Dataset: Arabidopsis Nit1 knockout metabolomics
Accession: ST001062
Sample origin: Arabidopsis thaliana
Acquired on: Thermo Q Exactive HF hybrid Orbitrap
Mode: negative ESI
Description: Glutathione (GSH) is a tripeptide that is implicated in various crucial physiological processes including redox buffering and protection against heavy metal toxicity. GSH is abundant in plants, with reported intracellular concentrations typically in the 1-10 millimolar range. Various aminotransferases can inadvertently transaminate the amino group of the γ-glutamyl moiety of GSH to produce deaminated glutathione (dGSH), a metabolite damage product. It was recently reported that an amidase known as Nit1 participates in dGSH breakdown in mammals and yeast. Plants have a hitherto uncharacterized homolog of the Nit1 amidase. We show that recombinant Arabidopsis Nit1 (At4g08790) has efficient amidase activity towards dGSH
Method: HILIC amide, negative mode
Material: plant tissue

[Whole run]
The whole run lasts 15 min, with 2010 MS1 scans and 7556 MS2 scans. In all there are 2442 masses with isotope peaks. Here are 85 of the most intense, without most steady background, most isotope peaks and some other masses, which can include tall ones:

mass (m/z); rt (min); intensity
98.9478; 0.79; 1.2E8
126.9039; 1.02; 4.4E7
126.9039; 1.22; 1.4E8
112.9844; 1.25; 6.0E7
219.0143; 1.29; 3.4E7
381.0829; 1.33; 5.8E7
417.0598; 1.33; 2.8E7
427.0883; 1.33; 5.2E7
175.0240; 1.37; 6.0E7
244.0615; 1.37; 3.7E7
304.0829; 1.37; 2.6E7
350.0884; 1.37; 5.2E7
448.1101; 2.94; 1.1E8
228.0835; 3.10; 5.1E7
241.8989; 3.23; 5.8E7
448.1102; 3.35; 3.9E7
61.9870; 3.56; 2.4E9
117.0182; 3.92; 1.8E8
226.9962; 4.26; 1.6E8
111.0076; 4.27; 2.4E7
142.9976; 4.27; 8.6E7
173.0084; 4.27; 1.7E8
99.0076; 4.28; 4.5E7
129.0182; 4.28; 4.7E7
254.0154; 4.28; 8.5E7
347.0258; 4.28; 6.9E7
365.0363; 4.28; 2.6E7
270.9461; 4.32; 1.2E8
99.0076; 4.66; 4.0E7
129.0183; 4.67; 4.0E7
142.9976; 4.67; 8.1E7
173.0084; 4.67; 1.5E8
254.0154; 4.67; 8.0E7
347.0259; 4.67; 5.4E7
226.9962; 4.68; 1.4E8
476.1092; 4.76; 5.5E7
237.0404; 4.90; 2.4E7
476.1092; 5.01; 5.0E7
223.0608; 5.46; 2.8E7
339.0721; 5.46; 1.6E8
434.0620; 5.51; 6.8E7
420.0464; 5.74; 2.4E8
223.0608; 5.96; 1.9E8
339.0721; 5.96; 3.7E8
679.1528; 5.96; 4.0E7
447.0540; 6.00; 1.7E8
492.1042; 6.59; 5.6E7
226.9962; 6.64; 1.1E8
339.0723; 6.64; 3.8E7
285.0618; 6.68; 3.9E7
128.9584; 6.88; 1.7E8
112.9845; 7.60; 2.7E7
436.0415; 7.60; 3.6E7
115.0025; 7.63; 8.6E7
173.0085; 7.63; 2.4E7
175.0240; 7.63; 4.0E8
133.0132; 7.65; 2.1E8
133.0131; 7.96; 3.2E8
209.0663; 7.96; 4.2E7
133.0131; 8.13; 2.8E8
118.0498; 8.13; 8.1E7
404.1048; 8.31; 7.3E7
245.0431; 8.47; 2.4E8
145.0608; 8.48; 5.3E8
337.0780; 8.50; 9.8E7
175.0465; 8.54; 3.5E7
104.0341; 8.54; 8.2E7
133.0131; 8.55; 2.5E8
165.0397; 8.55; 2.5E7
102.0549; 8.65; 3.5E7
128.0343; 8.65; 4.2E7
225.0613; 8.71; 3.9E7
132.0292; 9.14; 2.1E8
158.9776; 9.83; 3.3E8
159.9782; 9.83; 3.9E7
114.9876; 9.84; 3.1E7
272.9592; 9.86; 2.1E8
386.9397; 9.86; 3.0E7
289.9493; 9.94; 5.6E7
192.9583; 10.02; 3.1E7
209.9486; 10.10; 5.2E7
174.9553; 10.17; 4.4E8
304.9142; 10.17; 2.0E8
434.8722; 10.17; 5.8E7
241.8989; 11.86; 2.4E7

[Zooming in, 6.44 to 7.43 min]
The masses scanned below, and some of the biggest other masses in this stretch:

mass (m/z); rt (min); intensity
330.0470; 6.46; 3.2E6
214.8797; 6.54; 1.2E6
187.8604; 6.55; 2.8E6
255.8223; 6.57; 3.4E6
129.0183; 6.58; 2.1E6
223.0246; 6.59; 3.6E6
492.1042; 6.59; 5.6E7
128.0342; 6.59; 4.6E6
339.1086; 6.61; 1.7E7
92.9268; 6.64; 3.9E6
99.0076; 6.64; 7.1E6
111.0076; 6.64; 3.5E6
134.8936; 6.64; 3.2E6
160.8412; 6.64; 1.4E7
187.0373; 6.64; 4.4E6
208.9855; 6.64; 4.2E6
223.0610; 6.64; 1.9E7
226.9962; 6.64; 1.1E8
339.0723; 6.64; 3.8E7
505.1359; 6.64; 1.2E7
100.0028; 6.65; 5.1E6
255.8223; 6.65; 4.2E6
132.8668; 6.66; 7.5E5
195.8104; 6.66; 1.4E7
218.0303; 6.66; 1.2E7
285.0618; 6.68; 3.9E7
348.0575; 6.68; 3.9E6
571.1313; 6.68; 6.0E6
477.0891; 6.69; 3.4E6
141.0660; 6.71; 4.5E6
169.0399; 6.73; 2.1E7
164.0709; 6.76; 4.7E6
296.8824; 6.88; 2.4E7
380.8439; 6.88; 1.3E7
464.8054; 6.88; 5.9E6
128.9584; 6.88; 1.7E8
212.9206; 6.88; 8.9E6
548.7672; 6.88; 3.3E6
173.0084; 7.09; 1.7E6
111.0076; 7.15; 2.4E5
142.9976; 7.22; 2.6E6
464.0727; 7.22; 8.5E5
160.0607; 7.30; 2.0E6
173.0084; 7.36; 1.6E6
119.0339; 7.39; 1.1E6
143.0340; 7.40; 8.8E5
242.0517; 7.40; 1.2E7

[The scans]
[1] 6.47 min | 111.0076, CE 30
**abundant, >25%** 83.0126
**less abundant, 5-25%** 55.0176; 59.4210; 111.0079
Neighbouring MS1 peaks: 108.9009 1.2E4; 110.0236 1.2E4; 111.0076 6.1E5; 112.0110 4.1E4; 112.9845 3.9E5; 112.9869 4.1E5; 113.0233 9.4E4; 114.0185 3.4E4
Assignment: Neutral losses: CO to 83.0126. C5H3O3-; most likely C5H4O3 as [M-H]-. No structure assigned. This scan alone may not settle the call.

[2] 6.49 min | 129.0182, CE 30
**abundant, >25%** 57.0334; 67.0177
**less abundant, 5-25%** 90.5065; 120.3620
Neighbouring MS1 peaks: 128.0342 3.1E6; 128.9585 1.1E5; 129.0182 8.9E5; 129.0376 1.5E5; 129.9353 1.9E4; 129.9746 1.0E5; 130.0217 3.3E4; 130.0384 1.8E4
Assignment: Ion formula C5H5O4-; adduct and structure open.

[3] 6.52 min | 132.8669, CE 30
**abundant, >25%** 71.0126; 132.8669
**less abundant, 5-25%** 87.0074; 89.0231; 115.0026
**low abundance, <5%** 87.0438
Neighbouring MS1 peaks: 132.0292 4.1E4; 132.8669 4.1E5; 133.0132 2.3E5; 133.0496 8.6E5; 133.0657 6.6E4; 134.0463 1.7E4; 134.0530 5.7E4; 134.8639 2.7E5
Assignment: No annotation. The spectrum may be mixed.

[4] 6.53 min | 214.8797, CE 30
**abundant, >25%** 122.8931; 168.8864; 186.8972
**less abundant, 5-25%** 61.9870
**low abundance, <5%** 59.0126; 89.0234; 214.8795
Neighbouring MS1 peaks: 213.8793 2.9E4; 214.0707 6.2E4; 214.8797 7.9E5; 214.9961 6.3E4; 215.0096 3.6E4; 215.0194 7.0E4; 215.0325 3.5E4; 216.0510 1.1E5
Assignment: Reads as inorganic or metal-containing ion.

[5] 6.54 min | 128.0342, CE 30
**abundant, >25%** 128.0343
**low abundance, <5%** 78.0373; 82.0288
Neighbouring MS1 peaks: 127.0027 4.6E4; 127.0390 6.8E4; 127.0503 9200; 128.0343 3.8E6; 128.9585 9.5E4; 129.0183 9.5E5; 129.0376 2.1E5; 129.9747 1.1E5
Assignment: Neutral losses: CH2O2 to 82.0288. Ion formula probably C5H6NO3-. This scan alone may not settle the call.

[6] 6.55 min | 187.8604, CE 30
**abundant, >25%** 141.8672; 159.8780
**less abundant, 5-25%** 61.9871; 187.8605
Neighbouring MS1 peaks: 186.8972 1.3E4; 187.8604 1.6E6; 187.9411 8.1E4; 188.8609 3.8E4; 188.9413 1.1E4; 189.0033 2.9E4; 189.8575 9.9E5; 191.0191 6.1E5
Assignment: Reads as inorganic or metal-containing ion.

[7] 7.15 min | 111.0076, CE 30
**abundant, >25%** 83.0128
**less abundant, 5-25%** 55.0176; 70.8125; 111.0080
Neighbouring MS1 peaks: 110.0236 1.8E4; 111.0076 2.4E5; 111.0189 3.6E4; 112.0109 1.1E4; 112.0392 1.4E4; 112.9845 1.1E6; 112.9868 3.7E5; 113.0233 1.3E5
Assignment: Neutral losses: CO to 83.0128. C5H3O3-; most likely C5H4O3 as [M-H]-. No structure assigned. This scan alone may not settle the call.

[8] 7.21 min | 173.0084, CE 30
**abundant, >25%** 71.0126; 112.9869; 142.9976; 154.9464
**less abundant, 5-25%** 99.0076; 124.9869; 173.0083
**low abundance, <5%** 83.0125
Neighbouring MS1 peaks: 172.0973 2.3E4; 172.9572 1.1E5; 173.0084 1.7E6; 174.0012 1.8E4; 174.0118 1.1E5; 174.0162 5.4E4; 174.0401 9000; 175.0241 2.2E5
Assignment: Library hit: Dehydroascorbic acid; C6H6O6; [M-H]-; O=C1OC(C(O)CO)C(=O)C1=O. Belongs to Organoheterocyclic compounds / Lactones.

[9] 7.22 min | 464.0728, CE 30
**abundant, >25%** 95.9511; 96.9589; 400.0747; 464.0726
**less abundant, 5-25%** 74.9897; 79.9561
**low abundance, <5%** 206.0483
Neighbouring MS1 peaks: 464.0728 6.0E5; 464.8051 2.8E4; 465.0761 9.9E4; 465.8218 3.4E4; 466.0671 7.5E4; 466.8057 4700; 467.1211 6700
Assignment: (Methylsulfinyl)hexyl glucosinolate, C14H27NO10S3, [M-H]-, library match (level 2). SMILES C[S+]([O-])CCCCCCC(=NOS(=O)(=O)O)SC1OC(CO)C(O)C(O)C1O. Compound class: Organic oxygen compounds / Organooxygen compounds.

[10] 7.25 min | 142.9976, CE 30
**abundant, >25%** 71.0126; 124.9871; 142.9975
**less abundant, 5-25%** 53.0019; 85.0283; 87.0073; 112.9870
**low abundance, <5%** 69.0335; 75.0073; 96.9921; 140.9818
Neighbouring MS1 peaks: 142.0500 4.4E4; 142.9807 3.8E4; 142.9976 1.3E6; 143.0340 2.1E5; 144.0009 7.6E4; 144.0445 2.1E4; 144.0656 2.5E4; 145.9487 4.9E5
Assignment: Ion formula C5H3O5-; adduct and structure open.

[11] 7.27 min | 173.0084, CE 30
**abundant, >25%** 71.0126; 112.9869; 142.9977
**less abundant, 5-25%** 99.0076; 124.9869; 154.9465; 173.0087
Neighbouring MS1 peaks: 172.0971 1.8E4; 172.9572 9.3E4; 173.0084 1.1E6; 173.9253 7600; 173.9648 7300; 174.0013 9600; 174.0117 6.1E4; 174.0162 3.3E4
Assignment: Dehydroascorbic acid, C6H6O6, [M-H]-, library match (level 2). SMILES O=C1OC(C(O)CO)C(=O)C1=O. Compound class: Organoheterocyclic compounds > Lactones.

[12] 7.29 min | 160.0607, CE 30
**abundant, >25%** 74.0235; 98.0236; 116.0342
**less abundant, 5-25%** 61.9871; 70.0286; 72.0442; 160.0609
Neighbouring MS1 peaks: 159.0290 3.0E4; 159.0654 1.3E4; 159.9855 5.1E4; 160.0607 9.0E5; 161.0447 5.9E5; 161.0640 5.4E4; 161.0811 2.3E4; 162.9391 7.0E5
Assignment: C6H11NO4, [M-H]-, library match (level 2). SMILES CC(O)=NC(C(=O)O)C(C)O

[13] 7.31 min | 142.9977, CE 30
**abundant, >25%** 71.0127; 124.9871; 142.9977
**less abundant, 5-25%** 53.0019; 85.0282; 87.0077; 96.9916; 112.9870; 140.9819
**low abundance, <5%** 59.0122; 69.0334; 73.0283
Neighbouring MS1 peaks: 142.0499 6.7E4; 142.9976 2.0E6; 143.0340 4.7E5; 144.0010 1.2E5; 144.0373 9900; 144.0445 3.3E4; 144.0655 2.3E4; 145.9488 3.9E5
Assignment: Ion formula C5H3O5-; adduct and structure open.

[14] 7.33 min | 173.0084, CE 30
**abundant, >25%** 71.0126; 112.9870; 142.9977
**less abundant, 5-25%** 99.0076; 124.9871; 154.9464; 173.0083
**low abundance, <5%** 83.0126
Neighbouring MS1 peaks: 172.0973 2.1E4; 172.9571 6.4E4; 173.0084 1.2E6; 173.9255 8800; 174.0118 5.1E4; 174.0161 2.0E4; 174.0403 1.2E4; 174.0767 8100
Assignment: Level 2: Dehydroascorbic acid | C6H6O6 | [M-H]- | C(O)C(O)C1OC(=O)C(=O)C1=O. Belongs to Organoheterocyclic compounds / Lactones.

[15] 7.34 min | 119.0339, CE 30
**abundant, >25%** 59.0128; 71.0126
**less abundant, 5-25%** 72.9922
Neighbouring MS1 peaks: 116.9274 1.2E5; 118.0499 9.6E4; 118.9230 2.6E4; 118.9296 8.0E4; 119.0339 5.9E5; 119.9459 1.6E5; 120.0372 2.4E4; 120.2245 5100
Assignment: Ion formula C4H7O4-; adduct and structure open.

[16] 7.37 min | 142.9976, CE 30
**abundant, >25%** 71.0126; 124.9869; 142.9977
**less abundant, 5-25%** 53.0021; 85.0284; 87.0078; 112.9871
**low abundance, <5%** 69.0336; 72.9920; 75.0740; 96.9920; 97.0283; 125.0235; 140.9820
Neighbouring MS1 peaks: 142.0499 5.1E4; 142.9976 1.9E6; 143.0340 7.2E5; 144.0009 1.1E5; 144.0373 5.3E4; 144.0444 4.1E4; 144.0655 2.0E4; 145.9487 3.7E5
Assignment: Ion formula C5H3O5-; adduct and structure open.

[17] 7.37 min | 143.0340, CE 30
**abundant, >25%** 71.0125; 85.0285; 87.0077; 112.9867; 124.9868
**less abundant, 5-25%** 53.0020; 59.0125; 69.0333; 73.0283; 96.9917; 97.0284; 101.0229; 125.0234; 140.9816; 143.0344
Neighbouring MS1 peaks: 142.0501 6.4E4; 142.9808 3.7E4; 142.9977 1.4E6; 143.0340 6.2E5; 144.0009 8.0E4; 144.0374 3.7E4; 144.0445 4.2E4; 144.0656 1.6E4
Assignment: Ion formula probably C6H7O4-. The spectrum may be mixed.

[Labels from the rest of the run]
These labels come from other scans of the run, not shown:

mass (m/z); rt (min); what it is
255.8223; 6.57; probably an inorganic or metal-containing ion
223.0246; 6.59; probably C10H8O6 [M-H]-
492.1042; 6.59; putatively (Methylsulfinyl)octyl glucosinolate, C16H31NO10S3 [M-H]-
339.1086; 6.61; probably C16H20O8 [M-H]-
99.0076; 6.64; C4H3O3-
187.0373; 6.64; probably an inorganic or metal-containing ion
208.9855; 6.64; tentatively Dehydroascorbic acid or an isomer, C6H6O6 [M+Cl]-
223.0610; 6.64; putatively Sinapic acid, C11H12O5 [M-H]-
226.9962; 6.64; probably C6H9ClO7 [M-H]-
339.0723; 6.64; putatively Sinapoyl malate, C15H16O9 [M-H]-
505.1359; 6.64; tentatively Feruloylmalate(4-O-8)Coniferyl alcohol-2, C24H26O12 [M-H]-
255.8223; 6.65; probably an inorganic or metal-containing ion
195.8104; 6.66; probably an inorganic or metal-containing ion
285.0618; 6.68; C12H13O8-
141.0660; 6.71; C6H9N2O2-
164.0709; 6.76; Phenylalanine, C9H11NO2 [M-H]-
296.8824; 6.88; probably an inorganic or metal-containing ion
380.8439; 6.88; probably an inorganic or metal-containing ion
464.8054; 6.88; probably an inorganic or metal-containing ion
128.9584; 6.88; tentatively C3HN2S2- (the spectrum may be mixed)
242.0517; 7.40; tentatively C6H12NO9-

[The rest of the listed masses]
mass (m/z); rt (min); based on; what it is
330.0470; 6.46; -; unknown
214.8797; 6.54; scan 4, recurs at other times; probably an inorganic or metal-containing ion (perhaps background, or a peak's tail)
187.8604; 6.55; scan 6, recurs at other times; probably an inorganic or metal-containing ion (perhaps background, or a peak's tail)
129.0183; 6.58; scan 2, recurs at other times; C5H5O4- (perhaps background, or a peak's tail)
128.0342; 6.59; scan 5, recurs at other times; tentatively C5H6NO3- (perhaps background, or a peak's tail)
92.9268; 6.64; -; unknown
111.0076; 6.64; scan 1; probably C5H4O3 [M-H]-
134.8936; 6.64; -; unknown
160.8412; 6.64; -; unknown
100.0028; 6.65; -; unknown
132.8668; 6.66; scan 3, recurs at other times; unknown (perhaps background, or a peak's tail)
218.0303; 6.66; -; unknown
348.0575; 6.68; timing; probably [M+NO3]- of the molecule that gives 285.0618 (C12H14O8)
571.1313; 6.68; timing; probably [2M-H]- of the molecule that gives 285.0618 (C12H14O8)
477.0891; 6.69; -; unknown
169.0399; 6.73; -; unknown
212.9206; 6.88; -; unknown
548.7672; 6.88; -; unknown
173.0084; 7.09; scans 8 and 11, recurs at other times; putatively Dehydroascorbic acid, C6H6O6 [M-H]- (perhaps background, or a peak's tail)
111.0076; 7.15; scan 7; probably C5H4O3 [M-H]-
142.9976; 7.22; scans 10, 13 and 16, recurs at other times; C5H3O5- (perhaps background, or a peak's tail)
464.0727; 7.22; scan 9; putatively (Methylsulfinyl)hexyl glucosinolate, C14H27NO10S3 [M-H]-
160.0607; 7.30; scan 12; putatively CC(O)=NC(C(=O)O)C(C)O, C6H11NO4 [M-H]-
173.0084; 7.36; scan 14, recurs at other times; putatively Dehydroascorbic acid, C6H6O6 [M-H]- (perhaps background, or a peak's tail)
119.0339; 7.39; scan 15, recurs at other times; C4H7O4- (perhaps background, or a peak's tail)
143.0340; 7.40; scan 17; tentatively C6H7O4- (the spectrum may be mixed)

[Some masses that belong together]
- At 6.68 min, 3 masses probably come from one molecule, C12H14O8: 285.0618 [M-H]-, 348.0575 [M+NO3]- and 571.1313 [2M-H]-.